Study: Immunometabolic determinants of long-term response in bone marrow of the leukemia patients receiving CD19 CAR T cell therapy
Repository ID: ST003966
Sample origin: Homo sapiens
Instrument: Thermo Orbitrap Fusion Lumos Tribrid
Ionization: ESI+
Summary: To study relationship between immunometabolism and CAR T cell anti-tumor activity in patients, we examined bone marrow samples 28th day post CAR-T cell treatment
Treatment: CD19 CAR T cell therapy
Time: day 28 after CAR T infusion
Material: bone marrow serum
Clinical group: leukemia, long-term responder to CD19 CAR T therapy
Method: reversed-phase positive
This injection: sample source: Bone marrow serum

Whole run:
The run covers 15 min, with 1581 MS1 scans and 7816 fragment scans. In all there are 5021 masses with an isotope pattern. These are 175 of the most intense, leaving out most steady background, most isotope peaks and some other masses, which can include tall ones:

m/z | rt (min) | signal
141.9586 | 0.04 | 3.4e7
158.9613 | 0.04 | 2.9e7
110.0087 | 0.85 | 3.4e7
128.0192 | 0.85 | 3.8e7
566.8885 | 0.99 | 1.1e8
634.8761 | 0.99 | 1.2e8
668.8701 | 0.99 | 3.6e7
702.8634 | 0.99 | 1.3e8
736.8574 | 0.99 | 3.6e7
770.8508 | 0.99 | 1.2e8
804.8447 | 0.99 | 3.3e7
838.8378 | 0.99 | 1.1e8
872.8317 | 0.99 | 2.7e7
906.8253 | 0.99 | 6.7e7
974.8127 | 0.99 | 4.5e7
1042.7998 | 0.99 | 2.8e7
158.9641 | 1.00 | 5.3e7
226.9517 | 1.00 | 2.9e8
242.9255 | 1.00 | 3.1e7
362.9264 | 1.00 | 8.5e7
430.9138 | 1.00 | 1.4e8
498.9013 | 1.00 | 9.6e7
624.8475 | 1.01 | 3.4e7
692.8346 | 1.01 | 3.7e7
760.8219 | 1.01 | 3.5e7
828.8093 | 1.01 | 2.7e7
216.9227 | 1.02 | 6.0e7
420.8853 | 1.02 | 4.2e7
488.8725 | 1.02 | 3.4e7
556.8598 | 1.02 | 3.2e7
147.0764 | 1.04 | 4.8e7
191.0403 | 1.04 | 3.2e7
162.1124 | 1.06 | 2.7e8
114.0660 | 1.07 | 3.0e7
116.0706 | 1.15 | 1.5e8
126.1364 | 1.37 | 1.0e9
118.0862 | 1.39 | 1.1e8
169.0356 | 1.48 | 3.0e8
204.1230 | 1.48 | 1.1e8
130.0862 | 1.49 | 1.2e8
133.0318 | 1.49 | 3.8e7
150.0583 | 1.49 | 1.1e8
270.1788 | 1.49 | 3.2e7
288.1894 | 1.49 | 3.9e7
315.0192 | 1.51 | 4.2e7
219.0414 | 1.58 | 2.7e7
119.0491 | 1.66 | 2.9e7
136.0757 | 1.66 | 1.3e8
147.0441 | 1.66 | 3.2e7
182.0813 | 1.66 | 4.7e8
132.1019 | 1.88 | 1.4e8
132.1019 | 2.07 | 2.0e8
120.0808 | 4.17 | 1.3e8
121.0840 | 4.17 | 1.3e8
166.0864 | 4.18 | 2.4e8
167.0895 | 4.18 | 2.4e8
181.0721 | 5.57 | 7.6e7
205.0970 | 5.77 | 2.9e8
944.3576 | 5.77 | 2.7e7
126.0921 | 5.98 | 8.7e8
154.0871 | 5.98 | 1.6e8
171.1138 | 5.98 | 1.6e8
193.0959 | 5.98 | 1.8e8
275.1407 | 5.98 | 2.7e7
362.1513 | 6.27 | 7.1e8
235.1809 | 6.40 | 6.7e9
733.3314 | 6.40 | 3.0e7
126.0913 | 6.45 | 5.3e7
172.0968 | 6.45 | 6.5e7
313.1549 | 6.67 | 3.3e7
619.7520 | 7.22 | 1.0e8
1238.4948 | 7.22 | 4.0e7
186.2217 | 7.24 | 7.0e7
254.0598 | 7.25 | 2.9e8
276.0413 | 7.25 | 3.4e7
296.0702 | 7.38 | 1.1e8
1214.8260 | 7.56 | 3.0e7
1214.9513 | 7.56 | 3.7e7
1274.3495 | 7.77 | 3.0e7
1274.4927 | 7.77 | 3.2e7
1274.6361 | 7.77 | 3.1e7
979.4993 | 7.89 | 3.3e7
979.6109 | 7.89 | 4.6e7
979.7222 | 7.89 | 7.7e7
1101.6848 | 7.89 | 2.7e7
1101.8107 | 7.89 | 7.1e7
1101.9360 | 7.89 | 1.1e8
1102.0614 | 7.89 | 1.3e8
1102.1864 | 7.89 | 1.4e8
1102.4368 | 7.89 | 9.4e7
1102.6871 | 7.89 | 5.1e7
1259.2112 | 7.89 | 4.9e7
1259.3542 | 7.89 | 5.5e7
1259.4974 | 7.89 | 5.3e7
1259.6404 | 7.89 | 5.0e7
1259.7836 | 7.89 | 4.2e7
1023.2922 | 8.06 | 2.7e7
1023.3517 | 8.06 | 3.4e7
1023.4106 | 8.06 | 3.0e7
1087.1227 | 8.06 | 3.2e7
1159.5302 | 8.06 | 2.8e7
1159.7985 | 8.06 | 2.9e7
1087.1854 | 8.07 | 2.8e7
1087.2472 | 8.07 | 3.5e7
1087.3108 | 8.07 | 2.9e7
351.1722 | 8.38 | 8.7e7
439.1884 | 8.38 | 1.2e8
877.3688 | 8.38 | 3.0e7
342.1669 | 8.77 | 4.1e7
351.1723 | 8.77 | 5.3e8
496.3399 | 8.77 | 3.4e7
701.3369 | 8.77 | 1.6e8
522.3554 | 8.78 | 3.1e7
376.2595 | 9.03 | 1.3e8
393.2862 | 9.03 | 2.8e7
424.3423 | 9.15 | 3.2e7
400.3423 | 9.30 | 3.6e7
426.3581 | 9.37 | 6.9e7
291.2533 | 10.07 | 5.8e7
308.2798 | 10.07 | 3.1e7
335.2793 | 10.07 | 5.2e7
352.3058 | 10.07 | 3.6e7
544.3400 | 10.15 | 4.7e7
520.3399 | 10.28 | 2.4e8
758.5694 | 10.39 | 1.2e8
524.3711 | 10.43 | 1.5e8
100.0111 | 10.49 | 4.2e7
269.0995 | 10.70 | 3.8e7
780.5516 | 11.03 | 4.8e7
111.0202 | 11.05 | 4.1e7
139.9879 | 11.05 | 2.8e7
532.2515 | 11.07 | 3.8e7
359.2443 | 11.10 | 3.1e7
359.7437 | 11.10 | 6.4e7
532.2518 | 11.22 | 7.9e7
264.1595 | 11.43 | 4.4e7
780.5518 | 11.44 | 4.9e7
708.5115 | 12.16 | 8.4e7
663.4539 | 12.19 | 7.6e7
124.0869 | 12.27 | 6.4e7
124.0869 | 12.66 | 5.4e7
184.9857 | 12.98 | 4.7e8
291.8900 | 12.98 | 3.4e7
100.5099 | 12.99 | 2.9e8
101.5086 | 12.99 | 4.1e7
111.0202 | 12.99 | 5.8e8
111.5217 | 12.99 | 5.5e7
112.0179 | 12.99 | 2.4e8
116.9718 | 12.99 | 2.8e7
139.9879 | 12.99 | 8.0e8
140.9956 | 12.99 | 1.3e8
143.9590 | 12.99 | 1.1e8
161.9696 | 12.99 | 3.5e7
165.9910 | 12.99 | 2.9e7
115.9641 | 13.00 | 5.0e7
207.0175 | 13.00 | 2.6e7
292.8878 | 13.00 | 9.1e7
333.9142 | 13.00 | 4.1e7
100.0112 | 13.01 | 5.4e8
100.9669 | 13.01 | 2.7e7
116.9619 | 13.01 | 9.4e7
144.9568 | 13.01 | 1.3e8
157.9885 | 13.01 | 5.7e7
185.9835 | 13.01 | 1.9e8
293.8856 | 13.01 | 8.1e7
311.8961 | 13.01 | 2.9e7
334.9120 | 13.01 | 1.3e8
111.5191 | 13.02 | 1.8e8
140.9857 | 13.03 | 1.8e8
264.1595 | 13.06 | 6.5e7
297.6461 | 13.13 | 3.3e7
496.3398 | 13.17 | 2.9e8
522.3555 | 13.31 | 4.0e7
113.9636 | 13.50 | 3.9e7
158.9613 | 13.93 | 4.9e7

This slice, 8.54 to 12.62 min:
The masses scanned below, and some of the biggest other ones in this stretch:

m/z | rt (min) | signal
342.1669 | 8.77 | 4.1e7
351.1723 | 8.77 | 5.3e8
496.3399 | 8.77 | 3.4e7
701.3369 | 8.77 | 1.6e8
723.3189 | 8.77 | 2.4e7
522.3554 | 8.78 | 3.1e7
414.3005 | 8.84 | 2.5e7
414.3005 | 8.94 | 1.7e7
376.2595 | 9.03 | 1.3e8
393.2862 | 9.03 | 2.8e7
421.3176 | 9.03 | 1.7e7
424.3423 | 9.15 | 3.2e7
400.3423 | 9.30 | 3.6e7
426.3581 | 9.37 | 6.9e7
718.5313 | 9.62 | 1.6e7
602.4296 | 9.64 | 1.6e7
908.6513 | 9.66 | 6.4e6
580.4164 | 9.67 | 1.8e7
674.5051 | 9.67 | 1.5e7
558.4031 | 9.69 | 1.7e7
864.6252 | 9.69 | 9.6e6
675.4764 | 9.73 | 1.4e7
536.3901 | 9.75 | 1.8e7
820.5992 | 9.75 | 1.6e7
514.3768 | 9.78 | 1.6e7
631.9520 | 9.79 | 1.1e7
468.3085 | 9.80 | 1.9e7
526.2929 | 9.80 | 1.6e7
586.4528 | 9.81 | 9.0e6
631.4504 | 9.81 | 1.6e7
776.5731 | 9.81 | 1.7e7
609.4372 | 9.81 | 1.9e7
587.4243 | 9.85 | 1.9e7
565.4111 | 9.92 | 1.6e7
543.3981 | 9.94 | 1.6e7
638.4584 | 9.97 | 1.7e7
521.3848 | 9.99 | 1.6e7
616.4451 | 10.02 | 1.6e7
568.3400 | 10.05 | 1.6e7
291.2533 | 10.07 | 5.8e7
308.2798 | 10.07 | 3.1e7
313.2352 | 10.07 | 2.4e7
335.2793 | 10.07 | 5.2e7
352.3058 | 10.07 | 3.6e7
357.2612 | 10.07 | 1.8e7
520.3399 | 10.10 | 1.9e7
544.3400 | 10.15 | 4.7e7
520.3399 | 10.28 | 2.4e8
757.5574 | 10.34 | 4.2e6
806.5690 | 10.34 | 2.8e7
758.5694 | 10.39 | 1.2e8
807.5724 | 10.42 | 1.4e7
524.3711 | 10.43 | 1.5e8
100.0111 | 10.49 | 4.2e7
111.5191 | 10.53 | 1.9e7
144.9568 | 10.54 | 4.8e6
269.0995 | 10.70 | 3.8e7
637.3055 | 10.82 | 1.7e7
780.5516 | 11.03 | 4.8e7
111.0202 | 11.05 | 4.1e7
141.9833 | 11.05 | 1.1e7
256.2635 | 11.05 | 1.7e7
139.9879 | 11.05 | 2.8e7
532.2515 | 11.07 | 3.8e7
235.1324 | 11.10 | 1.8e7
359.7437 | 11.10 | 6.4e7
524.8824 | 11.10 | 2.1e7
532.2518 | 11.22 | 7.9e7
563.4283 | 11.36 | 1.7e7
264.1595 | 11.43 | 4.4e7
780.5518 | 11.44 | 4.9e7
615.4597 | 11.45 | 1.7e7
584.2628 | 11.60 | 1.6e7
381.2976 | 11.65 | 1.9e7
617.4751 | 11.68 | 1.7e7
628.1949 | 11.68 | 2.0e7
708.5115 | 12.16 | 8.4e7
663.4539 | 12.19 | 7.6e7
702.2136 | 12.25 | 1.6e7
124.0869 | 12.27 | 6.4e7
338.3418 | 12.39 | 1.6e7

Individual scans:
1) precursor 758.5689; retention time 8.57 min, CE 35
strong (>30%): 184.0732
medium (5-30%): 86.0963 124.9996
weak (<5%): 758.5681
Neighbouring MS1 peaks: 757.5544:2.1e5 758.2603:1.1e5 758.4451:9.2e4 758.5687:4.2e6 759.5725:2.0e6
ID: Level 3: PC 34:2 | C42H80NO8P | [M+H]+. Sum composition; the individual chains are not resolved.
Assigned peaks: 86.0963 C5H12N+; 124.9996 C2H6O4P+; 184.0732 C5H15NO4P+; 758.5681 C42H81NO8P+ precursor

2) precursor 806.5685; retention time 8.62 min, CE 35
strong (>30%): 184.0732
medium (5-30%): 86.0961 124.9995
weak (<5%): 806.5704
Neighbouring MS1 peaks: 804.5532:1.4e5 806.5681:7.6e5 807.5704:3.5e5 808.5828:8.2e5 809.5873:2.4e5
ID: [M+H]+ of PC 38:6, C46H80NO8P. Confidence 0.98.
Assigned peaks: 86.0961 C5H12N+; 124.9995 C2H6O4P+; 184.0732 C5H15NO4P+; 806.5704 C46H81NO8P+ precursor

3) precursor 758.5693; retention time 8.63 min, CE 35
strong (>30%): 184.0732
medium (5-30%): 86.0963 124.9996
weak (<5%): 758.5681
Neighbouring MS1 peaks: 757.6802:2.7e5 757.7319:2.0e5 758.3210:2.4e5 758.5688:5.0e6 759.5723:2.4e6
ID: [M+H]+ of PC 34:2, C42H80NO8P. Confidence 0.97.
Assigned peaks: 86.0963 C5H12N+; 124.9996 C2H6O4P+; 184.0732 C5H15NO4P+; 758.5681 C42H81NO8P+ precursor

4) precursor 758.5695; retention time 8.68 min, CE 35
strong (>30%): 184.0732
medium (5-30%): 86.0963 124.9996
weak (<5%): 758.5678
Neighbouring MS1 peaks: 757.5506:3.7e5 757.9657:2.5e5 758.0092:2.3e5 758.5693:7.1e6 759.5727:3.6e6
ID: phosphatidylcholine; PC 34:2; C42H80NO8P; [M+H]+. Only the total of carbons and double bonds is known.
Assigned peaks: 86.0963 C5H12N+; 124.9996 C2H6O4P+; 184.0732 C5H15NO4P+; 758.5678 C42H81NO8P+ precursor

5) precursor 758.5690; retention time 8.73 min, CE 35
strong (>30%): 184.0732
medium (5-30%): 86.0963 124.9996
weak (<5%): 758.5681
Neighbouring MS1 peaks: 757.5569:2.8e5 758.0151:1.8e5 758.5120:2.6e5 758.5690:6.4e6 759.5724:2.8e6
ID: Lipid: PC 34:2 (C42H80NO8P, [M+H]+). Sum composition; the individual chains are not resolved.
Assigned peaks: 86.0963 C5H12N+; 124.9996 C2H6O4P+; 184.0732 C5H15NO4P+; 758.5681 C42H81NO8P+ precursor

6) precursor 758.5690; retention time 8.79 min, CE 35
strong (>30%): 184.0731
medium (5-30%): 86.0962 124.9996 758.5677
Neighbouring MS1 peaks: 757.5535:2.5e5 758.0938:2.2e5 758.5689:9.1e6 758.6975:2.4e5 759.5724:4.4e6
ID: [M+H]+ of PC 34:2, C42H80NO8P (rule-based lipid annotation). Sum composition; the individual chains are not resolved.
Assigned peaks: 86.0962 C5H12N+; 124.9996 C2H6O4P+; 184.0731 C5H15NO4P+; 758.5677 C42H81NO8P+ precursor

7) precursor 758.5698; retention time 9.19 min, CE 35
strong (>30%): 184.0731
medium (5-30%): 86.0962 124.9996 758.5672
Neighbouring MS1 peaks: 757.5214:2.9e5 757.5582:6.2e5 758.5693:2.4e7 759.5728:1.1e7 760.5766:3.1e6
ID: [M+H]+ of PC 34:2, C42H80NO8P. Confidence 0.98.
Assigned peaks: 86.0962 C5H12N+; 124.9996 C2H6O4P+; 184.0731 C5H15NO4P+; 758.5672 C42H81NO8P+ precursor

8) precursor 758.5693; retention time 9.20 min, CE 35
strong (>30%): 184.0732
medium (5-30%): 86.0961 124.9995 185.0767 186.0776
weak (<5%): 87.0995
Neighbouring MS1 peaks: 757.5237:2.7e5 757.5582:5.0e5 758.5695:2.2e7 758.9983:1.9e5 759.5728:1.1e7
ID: Level 3: PC 34:2 | C42H80NO8P | [M+H]+. Sum composition; the individual chains are not resolved.
Assigned peaks: 86.0961 C5H12N+; 124.9995 C2H6O4P+; 184.0732 C5H15NO4P+

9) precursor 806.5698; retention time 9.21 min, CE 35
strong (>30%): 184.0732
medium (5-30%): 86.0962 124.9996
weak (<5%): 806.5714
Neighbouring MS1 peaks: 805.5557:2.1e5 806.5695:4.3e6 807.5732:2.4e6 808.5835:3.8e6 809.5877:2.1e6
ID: [M+H]+ of PC 38:6, C46H80NO8P. Confidence 0.98.
Assigned peaks: 86.0962 C5H12N+; 124.9996 C2H6O4P+; 184.0732 C5H15NO4P+; 806.5714 C46H81NO8P+ precursor

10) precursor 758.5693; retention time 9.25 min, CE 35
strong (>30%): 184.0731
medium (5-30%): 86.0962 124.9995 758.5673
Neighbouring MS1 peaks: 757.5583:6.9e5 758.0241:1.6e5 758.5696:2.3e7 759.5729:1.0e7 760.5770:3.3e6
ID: PC 34:2, C42H80NO8P, [M+H]+; phosphatidylcholine by its class-specific fragments.
Assigned peaks: 86.0962 C5H12N+; 124.9995 C2H6O4P+; 184.0731 C5H15NO4P+; 758.5673 C42H81NO8P+ precursor

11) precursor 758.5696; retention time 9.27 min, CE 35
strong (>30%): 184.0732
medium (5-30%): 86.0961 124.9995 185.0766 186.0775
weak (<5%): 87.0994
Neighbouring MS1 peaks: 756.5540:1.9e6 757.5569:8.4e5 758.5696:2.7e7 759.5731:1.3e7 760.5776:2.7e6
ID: Fragments are those of a phosphatidylcholine. Mass fits PC 34:2, C42H80NO8P, as [M+H]+.
Assigned peaks: 86.0961 C5H12N+; 124.9995 C2H6O4P+; 184.0732 C5H15NO4P+

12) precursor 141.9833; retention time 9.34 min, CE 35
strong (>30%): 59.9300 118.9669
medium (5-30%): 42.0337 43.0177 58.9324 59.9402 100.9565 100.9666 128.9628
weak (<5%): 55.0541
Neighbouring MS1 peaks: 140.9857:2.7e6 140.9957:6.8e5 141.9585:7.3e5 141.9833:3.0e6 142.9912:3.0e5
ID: Likely inorganic or metal-containing ion. Confidence 0.80.

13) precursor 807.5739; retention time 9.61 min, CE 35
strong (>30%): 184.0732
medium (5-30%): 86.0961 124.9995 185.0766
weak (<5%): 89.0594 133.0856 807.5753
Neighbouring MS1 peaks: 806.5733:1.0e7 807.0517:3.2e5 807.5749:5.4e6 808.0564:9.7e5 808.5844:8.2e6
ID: Likely the lipid PC 38:6 (C46H80NO8P, [M+H]+). The selected precursor is its M+1 isotope peak. Confidence 0.89.

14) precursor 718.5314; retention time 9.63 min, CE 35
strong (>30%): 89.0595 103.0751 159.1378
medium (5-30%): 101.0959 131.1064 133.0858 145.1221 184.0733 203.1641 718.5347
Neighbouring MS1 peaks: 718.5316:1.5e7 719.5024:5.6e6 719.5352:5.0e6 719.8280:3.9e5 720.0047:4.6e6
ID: [M+NH4]+ of C35H72O13; a weak lead is CCCCCCCCCCCOCCOCCOCCOCCOCCOCCOCCOCCOCCOCCOCCOCCO or something close to it. Confidence 0.51. Class: Organooxygen compounds.
Assigned peaks: 89.0595 C4H9O2+; 101.0959 C6H13O+; 103.0751 C5H11O2+; 131.1064 C7H15O2+; 133.0858 C6H13O3+; 145.1221 C8H17O2+; 159.1378 C9H19O2+; 203.1641 C11H23O3+; 718.5347 C35H76NO13+ precursor

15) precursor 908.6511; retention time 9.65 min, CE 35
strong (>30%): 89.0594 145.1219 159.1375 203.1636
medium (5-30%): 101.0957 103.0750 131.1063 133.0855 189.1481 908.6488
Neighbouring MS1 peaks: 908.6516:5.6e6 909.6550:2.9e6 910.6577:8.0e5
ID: Not annotated.

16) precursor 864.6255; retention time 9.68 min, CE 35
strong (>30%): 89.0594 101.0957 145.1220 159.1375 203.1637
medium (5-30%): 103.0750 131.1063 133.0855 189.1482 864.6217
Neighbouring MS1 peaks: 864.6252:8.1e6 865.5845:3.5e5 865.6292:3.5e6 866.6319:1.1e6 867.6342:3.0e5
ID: No annotation.

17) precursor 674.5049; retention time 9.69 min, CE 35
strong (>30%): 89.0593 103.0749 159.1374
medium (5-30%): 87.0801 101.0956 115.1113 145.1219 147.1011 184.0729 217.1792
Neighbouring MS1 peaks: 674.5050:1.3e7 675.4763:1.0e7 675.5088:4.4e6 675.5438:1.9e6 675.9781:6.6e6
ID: [M+NH4]+ of C33H68O12; a weak lead is CCCCCCCCCCCOCCOCCOCCOCCOCCOCCOCCOCCOCCOCCOCCO or something close to it. Confidence 0.51.
Assigned peaks: 87.0801 C5H11O+; 89.0593 C4H9O2+; 101.0956 C6H13O+; 103.0749 C5H11O2+; 115.1113 C7H15O+; 145.1219 C8H17O2+; 147.1011 C7H15O3+; 159.1374 C9H19O2+; 217.1792 C12H25O3+

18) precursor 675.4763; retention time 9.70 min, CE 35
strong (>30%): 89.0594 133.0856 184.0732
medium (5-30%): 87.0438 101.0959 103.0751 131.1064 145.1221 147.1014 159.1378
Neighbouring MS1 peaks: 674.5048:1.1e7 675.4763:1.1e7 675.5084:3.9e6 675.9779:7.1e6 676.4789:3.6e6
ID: Likely multiply charged ion. Another ion of the same compound would help confirm this. Confidence 0.90. The spectrum may be mixed.

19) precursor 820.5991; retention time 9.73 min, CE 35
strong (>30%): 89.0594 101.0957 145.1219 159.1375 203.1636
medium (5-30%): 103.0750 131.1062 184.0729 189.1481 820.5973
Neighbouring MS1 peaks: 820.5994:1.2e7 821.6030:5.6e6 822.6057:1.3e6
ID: Ion formula probably C40H86NO15+. Confidence 0.58.
Assigned peaks: 89.0594 C4H9O2+; 101.0957 C6H13O+; 103.0750 C5H11O2+; 131.1062 C7H15O2+; 145.1219 C8H17O2+; 159.1375 C9H19O2+; 189.1481 C10H21O3+; 203.1636 C11H23O3+; 820.5973 C40H86NO15+ precursor

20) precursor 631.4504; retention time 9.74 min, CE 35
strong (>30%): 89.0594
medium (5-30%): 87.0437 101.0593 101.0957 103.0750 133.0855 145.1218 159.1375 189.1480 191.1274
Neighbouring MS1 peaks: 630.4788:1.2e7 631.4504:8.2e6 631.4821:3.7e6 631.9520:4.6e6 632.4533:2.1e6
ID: Likely multiply charged ion. Another ion of the same compound would help confirm this. Confidence 0.90. The spectrum may be mixed.

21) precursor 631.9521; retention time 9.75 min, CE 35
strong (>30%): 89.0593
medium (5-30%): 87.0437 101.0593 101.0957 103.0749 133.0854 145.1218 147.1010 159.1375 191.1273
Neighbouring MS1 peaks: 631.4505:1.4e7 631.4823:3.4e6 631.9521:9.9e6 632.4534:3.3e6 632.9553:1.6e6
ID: Unassigned. The spectrum may be mixed.

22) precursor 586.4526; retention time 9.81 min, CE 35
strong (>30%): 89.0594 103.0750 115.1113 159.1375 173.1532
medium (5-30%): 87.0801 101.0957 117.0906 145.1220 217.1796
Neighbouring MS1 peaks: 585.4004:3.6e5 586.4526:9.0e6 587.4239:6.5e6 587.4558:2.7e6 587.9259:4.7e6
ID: C29H64NO10+; most likely C29H60O10 as [M+NH4]+. No structure assigned. Confidence 0.80.
Candidates for C29H60O10 [M+NH4]+, with the chance of each: CCCCOCC(C)OCC(C)OCC(C)OCC(C)OCC(C)OCC(C)OCC(C)OCCOCCO (in silico) 0.07; CCCCCCOCCOCCOCCOCCOCCOCCOCCOCCOCCOCC(C)CC 0.03; other 0.90
Assigned peaks: 87.0801 C5H11O+; 89.0594 C4H9O2+; 101.0957 C6H13O+; 103.0750 C5H11O2+; 115.1113 C7H15O+; 117.0906 C6H13O2+; 145.1220 C8H17O2+; 159.1375 C9H19O2+; 173.1532 C10H21O2+; 217.1796 C12H25O3+

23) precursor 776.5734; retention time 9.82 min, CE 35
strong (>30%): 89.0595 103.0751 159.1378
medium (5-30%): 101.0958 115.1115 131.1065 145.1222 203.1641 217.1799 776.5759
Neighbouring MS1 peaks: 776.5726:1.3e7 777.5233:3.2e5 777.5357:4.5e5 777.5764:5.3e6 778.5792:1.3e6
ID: Ion formula probably C38H82NO14+. The call may need more than this one scan. Confidence 0.73.
Candidates for C38H78O14 [M+NH4]+, with the chance of each: CCCCCCCCCCCCOCCOCCOCCOCCOCCOCCOCCOCCOCCOCCOCCOCCOCCO 0.23; other 0.77
Assigned peaks: 89.0595 C4H9O2+; 101.0958 C6H13O+; 103.0751 C5H11O2+; 115.1115 C7H15O+; 131.1065 C7H15O2+; 145.1222 C8H17O2+; 159.1378 C9H19O2+; 203.1641 C11H23O3+; 217.1799 C12H25O3+; 776.5759 C38H82NO14+ precursor

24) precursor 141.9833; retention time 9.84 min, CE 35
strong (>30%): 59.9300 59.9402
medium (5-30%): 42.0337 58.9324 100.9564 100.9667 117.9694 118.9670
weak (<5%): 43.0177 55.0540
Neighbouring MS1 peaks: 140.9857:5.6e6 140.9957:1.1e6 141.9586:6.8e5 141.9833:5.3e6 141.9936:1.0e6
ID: Likely inorganic or metal-containing ion. Confidence 0.80.

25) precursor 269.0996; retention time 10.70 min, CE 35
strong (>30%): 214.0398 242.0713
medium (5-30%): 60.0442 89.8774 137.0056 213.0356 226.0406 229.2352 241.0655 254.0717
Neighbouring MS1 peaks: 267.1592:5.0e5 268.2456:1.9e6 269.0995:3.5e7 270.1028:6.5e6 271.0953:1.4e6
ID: Ion formula probably C17H17OS+. Much of the strong signal is not assigned to this ion.

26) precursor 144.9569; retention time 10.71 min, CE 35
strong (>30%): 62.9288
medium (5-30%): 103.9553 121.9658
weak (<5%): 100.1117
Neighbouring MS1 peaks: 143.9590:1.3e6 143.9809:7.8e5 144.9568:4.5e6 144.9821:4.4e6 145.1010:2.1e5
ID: Likely inorganic or metal-containing ion. Confidence 0.80. The spectrum may be mixed.

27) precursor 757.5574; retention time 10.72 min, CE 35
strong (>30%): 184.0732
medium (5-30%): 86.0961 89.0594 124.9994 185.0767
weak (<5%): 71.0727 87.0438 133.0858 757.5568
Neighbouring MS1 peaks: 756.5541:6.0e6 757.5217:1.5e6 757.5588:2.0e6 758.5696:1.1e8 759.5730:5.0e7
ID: [M+H]+ of PC 34:3, C42H78NO8P. The selected precursor is its M+1 isotope peak. Confidence 0.92. The spectrum may be mixed.

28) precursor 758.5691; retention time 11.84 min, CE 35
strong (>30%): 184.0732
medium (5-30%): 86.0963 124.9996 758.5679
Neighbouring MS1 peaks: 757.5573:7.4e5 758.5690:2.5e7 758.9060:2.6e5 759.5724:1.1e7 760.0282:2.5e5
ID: [M+H]+ of PC 34:2, C42H80NO8P. Confidence 0.97.
Assigned peaks: 86.0963 C5H12N+; 124.9996 C2H6O4P+; 184.0732 C5H15NO4P+; 758.5679 C42H81NO8P+ precursor

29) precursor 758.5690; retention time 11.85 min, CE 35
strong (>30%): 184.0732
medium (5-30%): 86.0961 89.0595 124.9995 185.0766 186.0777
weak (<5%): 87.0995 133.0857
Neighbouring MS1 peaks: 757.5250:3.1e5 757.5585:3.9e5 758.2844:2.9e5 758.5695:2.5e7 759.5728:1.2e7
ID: Level 3: PC 34:2 | C42H80NO8P | [M+H]+.
Assigned peaks: 86.0961 C5H12N+; 124.9995 C2H6O4P+; 184.0732 C5H15NO4P+

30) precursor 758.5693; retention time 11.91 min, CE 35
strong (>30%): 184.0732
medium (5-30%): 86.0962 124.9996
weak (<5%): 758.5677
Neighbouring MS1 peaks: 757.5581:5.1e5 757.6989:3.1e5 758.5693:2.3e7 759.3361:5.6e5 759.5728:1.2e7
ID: phosphatidylcholine; PC 34:2; C42H80NO8P; [M+H]+. Sum composition; the individual chains are not resolved.
Assigned peaks: 86.0962 C5H12N+; 124.9996 C2H6O4P+; 184.0732 C5H15NO4P+; 758.5677 C42H81NO8P+ precursor

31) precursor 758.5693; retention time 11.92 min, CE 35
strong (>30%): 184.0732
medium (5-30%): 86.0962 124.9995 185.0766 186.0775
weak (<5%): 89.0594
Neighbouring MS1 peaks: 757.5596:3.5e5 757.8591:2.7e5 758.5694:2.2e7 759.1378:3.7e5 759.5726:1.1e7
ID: Level 3: PC 34:2 | C42H80NO8P | [M+H]+.
Assigned peaks: 86.0962 C5H12N+; 124.9995 C2H6O4P+; 184.0732 C5H15NO4P+

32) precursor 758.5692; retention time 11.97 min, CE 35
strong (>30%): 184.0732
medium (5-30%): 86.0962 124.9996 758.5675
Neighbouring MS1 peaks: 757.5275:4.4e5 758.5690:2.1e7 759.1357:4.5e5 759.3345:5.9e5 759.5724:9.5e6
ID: [M+H]+ of PC 34:2, C42H80NO8P. Confidence 0.98.
Assigned peaks: 86.0962 C5H12N+; 124.9996 C2H6O4P+; 184.0732 C5H15NO4P+; 758.5675 C42H81NO8P+ precursor

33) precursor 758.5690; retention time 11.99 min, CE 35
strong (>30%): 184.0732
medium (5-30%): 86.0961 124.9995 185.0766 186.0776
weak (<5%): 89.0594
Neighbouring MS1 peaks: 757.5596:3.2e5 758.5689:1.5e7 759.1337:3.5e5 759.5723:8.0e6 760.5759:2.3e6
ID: phosphatidylcholine; PC 34:2; C42H80NO8P; [M+H]+. Sum composition; the individual chains are not resolved.
Assigned peaks: 86.0961 C5H12N+; 124.9995 C2H6O4P+; 184.0732 C5H15NO4P+

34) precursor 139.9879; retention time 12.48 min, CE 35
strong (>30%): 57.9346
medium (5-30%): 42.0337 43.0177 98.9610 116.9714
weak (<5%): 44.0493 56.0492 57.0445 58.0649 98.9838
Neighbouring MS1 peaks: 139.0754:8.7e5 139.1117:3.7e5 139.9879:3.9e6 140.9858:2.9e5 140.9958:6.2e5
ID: Likely inorganic or metal-containing ion. A better scan would help confirm this. Confidence 0.78.

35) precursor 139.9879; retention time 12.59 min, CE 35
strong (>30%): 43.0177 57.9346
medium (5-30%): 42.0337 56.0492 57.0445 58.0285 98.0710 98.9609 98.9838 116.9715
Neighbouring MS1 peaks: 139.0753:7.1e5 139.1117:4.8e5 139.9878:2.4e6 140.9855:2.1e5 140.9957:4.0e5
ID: Likely inorganic or metal-containing ion. A better scan would help confirm this. Confidence 0.78.

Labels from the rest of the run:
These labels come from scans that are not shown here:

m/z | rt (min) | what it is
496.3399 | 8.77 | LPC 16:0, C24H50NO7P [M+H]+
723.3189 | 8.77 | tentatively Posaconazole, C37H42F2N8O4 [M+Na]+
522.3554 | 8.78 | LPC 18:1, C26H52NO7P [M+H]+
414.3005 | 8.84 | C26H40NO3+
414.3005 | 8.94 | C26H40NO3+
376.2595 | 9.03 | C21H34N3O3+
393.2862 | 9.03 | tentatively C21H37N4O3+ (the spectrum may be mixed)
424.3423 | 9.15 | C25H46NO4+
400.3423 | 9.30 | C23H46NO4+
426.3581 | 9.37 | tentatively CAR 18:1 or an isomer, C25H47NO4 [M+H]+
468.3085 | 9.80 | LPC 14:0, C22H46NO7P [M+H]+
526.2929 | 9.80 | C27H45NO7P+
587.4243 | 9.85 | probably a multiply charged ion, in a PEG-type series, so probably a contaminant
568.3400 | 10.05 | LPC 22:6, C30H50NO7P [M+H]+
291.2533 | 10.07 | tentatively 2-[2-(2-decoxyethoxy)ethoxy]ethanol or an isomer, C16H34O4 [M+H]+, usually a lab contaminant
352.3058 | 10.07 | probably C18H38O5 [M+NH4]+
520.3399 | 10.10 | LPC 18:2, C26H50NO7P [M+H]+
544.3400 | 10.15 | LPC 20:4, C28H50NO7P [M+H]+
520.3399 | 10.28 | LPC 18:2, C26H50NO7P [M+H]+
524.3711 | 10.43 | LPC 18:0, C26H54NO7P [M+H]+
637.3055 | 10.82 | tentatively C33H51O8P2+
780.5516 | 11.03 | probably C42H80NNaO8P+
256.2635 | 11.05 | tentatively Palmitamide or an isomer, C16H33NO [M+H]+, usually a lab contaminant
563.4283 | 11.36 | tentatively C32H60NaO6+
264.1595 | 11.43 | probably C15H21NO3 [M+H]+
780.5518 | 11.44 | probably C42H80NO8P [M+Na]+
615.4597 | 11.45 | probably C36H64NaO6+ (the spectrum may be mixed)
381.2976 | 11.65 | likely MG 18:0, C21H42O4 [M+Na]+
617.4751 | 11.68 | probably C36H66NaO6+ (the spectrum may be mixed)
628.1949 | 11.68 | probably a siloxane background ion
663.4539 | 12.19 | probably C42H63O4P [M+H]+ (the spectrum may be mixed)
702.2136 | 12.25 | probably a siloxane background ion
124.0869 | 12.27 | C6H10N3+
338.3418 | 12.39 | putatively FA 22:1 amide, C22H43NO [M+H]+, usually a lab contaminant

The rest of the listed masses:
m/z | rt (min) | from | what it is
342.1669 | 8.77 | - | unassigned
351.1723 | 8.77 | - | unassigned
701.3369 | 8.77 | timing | probably [M+H]+ of the molecule that gives 723.3189 (tentatively Posaconazole)
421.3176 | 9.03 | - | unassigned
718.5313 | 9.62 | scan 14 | tentatively CCCCCCCCCCCOCCOCCOCCOCCOCCOCCOCCOCCOCCOCCOCCOCCO or an isomer, C35H72O13 [M+NH4]+, usually a lab contaminant
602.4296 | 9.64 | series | probably an ethoxylated polymer, one of a series with steps of C2H4O
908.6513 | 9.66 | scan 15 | unassigned
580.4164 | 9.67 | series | probably an ethoxylated polymer, one of a series with steps of C2H4O
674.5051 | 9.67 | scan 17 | tentatively CCCCCCCCCCCOCCOCCOCCOCCOCCOCCOCCOCCOCCOCCOCCO or an isomer, C33H68O12 [M+NH4]+, usually a lab contaminant
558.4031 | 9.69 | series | probably an ethoxylated polymer, one of a series with steps of C2H4O
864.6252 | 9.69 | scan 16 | unassigned
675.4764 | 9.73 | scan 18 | probably a multiply charged ion, in a PEG-type series, so probably a contaminant
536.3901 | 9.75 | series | probably an ethoxylated polymer, one of a series with steps of C2H4O
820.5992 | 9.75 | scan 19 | tentatively C40H86NO15+
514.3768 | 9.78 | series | probably an ethoxylated polymer, one of a series with steps of C2H4O
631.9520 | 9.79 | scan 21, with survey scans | probably an isotope peak of 631.4504
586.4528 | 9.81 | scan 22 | probably C29H60O10 [M+NH4]+, in a PEG-type series, so probably a contaminant
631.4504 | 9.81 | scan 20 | probably a multiply charged ion, in a PEG-type series, so probably a contaminant
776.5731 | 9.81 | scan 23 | tentatively C38H82NO14+
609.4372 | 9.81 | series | probably an ethoxylated polymer, one of a series with steps of C2H4O
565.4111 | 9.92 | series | probably an ethoxylated polymer, one of a series with steps of C2H4O
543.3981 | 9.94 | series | probably an ethoxylated polymer, one of a series with steps of C2H4O
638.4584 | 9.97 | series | probably an ethoxylated polymer, one of a series with steps of C2H4O
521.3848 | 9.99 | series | probably an ethoxylated polymer, one of a series with steps of C2H4O
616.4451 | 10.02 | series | probably an ethoxylated polymer, one of a series with steps of C2H4O
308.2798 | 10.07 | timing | probably [M+NH4]+ of the molecule that gives 291.2533 (tentatively 2-[2-(2-decoxyethoxy)ethoxy]ethanol or an isomer), usually a lab contaminant
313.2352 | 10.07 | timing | probably [M+Na]+ of the molecule that gives 291.2533 (tentatively 2-[2-(2-decoxyethoxy)ethoxy]ethanol or an isomer), usually a lab contaminant
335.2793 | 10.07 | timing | probably [M+H]+ of the molecule that gives 352.3058 (C18H38O5)
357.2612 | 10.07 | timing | probably [M+Na]+ of the molecule that gives 352.3058 (C18H38O5)
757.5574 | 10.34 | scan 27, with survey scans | probably an isotope peak of 756.5537
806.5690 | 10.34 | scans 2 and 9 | PC 38:6, C46H80NO8P [M+H]+
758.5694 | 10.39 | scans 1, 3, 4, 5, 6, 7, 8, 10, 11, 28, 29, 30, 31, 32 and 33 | PC 34:2, C42H80NO8P [M+H]+
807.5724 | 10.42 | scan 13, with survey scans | probably an isotope peak of 806.5690
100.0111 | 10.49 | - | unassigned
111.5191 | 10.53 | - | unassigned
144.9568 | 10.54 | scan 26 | probably an inorganic or metal-containing ion
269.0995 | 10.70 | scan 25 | tentatively C17H17OS+ (the spectrum may be mixed)
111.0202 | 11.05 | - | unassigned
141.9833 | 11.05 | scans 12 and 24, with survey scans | probably an isotope peak of 139.9879
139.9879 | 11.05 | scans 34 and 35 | probably an inorganic or metal-containing ion
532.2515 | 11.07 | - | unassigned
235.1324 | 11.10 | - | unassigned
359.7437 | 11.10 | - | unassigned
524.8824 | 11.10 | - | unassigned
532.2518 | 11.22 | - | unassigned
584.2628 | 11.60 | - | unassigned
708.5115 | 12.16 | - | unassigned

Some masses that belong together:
- At 8.77 min, 2 masses probably come from one molecule, tentatively Posaconazole (C37H42F2N8O4): 723.3189 [M+Na]+ and 701.3369 [M+H]+.
- At 10.07 min, 3 masses probably come from one molecule, tentatively 2-[2-(2-decoxyethoxy)ethoxy]ethanol or an isomer (C16H34O4), usually a lab contaminant: 291.2533 [M+H]+, 313.2352 [M+Na]+ and 308.2798 [M+NH4]+.
- At 10.07 min, 3 masses probably come from one molecule, C18H38O5: 352.3058 [M+NH4]+, 335.2793 [M+H]+ and 357.2612 [M+Na]+.